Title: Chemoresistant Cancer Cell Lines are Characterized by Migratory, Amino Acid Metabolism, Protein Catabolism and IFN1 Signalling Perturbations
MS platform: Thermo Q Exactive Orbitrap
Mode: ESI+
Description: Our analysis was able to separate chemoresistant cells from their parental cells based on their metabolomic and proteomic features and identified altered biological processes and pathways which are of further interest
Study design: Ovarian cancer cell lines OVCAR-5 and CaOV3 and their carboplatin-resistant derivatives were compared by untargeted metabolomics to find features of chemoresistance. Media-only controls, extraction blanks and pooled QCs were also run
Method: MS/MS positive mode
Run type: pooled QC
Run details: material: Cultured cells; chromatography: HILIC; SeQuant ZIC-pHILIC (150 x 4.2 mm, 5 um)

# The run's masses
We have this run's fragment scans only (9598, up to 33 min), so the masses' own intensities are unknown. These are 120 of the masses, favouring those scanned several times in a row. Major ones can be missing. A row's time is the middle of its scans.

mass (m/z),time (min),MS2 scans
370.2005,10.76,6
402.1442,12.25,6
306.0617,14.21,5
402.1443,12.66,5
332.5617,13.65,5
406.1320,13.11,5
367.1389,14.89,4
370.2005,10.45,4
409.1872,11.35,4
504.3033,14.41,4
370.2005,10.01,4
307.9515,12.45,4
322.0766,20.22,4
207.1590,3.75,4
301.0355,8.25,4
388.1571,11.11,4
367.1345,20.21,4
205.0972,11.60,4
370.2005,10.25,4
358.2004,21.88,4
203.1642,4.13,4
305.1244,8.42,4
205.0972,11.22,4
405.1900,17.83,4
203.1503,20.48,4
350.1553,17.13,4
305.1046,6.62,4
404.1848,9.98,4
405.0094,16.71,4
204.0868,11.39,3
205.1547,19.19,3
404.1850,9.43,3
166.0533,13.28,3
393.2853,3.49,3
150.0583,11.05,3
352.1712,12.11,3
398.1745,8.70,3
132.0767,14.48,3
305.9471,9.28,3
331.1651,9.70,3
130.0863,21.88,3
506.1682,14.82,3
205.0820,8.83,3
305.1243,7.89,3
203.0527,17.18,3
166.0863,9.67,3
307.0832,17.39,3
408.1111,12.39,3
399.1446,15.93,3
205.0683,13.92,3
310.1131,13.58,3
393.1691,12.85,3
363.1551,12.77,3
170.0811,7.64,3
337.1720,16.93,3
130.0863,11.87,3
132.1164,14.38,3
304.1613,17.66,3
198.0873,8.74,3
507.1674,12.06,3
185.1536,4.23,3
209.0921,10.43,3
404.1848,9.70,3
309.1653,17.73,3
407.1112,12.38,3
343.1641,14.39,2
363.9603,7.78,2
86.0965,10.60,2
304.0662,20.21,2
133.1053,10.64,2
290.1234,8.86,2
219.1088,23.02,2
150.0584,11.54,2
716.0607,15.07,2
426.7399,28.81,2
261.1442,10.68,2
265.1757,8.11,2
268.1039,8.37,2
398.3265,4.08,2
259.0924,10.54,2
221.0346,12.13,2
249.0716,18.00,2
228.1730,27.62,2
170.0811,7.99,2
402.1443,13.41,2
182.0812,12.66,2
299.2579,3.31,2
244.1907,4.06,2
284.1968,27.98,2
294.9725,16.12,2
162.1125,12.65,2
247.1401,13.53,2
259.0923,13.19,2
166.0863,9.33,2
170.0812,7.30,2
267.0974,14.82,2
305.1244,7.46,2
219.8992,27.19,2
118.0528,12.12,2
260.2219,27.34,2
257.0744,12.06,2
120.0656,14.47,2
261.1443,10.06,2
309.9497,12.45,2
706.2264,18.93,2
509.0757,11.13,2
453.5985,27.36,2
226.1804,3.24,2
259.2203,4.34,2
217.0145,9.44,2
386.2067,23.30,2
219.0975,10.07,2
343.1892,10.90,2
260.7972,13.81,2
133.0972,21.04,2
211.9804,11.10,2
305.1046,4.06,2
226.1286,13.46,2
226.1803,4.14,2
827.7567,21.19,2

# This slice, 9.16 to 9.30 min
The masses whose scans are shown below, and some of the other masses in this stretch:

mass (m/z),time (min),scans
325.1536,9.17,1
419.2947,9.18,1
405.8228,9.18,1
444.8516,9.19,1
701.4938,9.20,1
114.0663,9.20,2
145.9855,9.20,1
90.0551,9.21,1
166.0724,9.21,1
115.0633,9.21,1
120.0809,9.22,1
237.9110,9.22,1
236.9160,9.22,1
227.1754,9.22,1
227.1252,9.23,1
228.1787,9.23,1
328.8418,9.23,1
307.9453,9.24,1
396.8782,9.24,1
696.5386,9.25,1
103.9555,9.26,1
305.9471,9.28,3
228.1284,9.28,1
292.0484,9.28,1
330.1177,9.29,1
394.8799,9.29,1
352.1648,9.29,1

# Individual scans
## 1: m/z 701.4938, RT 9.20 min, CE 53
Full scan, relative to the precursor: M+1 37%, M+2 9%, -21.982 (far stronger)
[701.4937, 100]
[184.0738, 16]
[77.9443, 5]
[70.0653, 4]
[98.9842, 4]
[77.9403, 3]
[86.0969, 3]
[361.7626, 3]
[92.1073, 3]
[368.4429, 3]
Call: Small ions: 86.0969 C5H12N+, 70.0653 C4H8N+. Commonly read as 70.0653 (proline immonium), though other structures fit.

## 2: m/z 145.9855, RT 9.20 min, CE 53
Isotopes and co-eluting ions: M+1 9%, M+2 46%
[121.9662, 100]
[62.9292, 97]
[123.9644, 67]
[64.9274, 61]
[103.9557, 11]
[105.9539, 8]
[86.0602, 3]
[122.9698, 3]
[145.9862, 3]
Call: Reads as inorganic or metal-containing ion.

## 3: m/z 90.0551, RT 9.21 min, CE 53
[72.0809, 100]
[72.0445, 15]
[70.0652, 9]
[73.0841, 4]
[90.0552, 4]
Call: The ion is C3H8NO2+. Some main peaks are unassigned, so the spectrum may be mixed. The spectrum may be mixed.

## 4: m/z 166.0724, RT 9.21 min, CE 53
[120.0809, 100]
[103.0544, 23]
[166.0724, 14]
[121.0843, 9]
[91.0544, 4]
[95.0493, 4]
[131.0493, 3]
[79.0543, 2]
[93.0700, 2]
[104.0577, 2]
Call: Best ion formula, uncertain: C6H8N5O+. This spectrum alone may not be enough to confirm it. Some main peaks are unassigned, so the spectrum may be mixed. The spectrum may be mixed.

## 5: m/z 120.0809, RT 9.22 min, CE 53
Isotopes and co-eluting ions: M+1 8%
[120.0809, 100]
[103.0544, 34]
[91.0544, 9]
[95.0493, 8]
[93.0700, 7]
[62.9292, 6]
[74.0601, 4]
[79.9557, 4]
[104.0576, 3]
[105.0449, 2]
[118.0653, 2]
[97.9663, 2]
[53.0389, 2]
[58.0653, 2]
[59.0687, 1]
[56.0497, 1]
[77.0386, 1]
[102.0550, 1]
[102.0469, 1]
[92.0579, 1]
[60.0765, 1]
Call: The ion is C8H10N+. May be an in-source fragment.
Assigned peaks: 120.0809 precursor; 103.0544 C8H7+ (loss of NH3); 93.0700 C7H9+ (loss of HCN); 91.0544 C7H7+ (loss of CH3N); 53.0389 C4H5+ (loss of C4H5N)

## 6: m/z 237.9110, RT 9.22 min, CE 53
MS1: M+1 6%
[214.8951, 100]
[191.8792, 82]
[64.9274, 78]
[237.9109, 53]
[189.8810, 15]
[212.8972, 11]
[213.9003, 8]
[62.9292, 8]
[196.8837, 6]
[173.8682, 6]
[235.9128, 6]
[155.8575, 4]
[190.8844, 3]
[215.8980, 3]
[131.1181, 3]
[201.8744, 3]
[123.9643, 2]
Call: Reads as inorganic or metal-containing ion.

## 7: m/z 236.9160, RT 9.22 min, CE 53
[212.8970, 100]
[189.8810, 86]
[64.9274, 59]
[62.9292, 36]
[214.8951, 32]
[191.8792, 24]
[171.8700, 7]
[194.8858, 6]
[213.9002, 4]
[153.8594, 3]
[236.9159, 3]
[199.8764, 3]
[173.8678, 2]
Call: Reads as inorganic or metal-containing ion.

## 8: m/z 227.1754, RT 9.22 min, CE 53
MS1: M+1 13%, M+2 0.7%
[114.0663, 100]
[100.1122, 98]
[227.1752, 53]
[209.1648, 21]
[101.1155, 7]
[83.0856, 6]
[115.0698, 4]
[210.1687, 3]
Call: Best ion formula, uncertain: C12H23N2O2+.
Assigned peaks: 227.1752 precursor; 209.1648 C12H21N2O+ (loss of H2O); 100.1122 C6H14N+; 83.0856 C6H11+

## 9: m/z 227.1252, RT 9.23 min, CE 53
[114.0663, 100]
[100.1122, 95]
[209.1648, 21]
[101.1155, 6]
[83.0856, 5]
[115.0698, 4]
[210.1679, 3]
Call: Best ion formula, uncertain: C8H15N6O2+. This spectrum alone may not be enough to confirm it. The spectrum may be mixed.
Assigned peaks: 114.0663 C4H8N3O+

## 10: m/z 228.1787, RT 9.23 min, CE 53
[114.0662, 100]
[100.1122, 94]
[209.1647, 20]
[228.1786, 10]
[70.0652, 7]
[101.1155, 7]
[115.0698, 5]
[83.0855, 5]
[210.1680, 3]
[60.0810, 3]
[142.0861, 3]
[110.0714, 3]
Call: Best ion formula, uncertain: C12H23N2O2+. The selected precursor is its M+1 isotope peak. The spectrum may be mixed.

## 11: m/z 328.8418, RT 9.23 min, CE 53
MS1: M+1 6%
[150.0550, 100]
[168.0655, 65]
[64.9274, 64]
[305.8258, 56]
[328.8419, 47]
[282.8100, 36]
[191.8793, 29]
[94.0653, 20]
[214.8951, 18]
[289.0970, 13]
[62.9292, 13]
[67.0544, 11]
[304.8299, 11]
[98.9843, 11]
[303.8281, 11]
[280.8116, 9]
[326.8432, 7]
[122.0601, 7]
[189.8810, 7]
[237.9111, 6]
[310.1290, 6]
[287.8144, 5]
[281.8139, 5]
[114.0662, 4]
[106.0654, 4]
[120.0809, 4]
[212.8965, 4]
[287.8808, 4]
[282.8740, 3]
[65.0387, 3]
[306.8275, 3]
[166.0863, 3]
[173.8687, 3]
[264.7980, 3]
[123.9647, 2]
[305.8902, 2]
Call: Reads as inorganic or metal-containing ion.

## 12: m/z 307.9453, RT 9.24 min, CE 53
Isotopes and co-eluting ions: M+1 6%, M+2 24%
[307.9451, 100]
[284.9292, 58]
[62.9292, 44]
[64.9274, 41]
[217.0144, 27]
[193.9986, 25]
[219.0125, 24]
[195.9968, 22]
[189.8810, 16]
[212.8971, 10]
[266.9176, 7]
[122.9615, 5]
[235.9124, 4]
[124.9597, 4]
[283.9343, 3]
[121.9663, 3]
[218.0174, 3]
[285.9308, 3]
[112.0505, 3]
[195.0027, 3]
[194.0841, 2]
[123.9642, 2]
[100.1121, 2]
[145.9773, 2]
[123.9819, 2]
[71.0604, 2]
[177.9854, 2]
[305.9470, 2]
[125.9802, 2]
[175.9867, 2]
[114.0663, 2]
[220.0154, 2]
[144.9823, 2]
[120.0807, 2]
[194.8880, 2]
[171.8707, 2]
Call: Reads as inorganic or metal-containing ion.

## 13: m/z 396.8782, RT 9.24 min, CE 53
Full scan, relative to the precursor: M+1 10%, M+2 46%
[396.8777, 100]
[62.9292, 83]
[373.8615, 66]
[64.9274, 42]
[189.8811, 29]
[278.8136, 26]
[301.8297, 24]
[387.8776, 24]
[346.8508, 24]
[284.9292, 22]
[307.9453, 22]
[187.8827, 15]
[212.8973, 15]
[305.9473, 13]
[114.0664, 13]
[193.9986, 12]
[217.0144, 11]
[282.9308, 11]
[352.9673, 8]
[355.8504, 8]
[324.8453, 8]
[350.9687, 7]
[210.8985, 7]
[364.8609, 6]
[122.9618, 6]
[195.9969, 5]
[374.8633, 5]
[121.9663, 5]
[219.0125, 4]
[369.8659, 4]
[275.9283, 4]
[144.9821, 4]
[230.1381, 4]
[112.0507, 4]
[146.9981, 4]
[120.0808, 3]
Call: Reads as inorganic or metal-containing ion.

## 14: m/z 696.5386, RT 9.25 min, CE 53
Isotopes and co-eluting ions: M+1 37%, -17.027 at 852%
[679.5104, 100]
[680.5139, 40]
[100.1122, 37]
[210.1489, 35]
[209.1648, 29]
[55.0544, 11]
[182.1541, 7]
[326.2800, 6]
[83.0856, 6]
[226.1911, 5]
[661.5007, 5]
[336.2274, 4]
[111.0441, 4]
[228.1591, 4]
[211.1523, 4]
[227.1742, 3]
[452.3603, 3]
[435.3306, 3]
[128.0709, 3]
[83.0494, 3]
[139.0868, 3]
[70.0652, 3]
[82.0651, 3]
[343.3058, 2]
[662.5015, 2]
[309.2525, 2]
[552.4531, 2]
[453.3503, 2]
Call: Tentatively O=C1CCCCC(=O)NCCCCCCNC(=O)CCCCC(=O)NCCCCCCNC(=O)CCCCC(=O)NCCCCCCN1 or a related isomer (C36H66N6O6, [M+NH4]+).
Possible structures for C36H66N6O6 [M+NH4]+ (probability): O=C1CCCCC(=O)NCCCCCCNC(=O)CCCCC(=O)NCCCCCCNC(=O)CCCCC(=O)NCCCCCCN1 0.36; something else 0.64
Assigned peaks: 679.5104 C36H67N6O6+ (loss of NH3); 661.5007 C36H65N6O5+ (loss of H2O + NH3); 326.2800 C18H36N3O2+; 226.1911 C12H24N3O+; 210.1489 C12H20NO2+; 209.1648 C12H21N2O+; 182.1541 C11H20NO+; 100.1122 C6H14N+; 83.0856 C6H11+; 55.0544 C4H7+

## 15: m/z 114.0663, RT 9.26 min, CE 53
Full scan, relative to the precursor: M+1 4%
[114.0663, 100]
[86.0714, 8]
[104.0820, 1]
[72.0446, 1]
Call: Likely formula C4H7N3O ([M+H]+, ion C4H8N3O+).
Possible structures for C4H7N3O [M+H]+ (probability): Creatinine, CN1CC(=O)NC1=N 0.27; something else 0.73
Assigned peaks: 114.0663 precursor; 86.0714 C3H8N3+ (loss of CO); 72.0446 C3H6NO+ (loss of CH2N2)

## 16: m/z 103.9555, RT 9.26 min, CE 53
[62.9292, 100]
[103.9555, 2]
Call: Reads as inorganic or metal-containing ion.

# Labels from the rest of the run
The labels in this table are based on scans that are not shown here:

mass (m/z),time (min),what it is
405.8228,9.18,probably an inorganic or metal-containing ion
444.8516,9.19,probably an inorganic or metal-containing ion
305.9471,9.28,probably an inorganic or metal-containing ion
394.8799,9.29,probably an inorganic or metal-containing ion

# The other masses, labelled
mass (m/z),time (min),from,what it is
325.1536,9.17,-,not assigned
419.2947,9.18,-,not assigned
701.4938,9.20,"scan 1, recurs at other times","not assigned (perhaps background, or a peak's tail)"
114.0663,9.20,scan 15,probably C4H7N3O [M+H]+
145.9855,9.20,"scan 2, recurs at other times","probably an inorganic or metal-containing ion (perhaps background, or a peak's tail)"
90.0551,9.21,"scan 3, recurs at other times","probably C3H8NO2+ (the spectrum may be mixed) (perhaps background, or a peak's tail)"
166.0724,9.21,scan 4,tentatively C6H8N5O+ (the spectrum may be mixed)
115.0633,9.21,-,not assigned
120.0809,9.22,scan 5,C8H10N+
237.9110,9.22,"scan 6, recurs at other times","probably an inorganic or metal-containing ion (perhaps background, or a peak's tail)"
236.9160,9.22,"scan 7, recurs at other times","probably an inorganic or metal-containing ion (perhaps background, or a peak's tail)"
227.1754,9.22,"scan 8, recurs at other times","tentatively C12H23N2O2+ (perhaps background, or a peak's tail)"
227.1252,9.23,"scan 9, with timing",probably [2M+H]+ of the molecule that gives 114.0663 (C4H7N3O)
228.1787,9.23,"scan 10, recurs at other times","perhaps an isotope peak of C12H23N2O2+ (perhaps background, or a peak's tail)"
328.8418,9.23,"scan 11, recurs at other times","probably an inorganic or metal-containing ion (perhaps background, or a peak's tail)"
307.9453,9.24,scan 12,probably an inorganic or metal-containing ion
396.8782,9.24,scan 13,probably an inorganic or metal-containing ion
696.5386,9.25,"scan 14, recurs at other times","tentatively O=C1CCCCC(=O)NCCCCCCNC(=O)CCCCC(=O)NCCCCCCNC(=O)CCCCC(=O)NCCCCCCN1 or an isomer, C36H66N6O6 [M+NH4]+, usually a lab contaminant (perhaps background, or a peak's tail)"
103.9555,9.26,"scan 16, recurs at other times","probably an inorganic or metal-containing ion (perhaps background, or a peak's tail)"
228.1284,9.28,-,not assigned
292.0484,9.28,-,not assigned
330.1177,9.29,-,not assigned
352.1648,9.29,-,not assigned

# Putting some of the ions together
- At 9.20 min, 2 masses probably come from one molecule, C4H7N3O: 114.0663 [M+H]+ and 227.1252 [2M+H]+.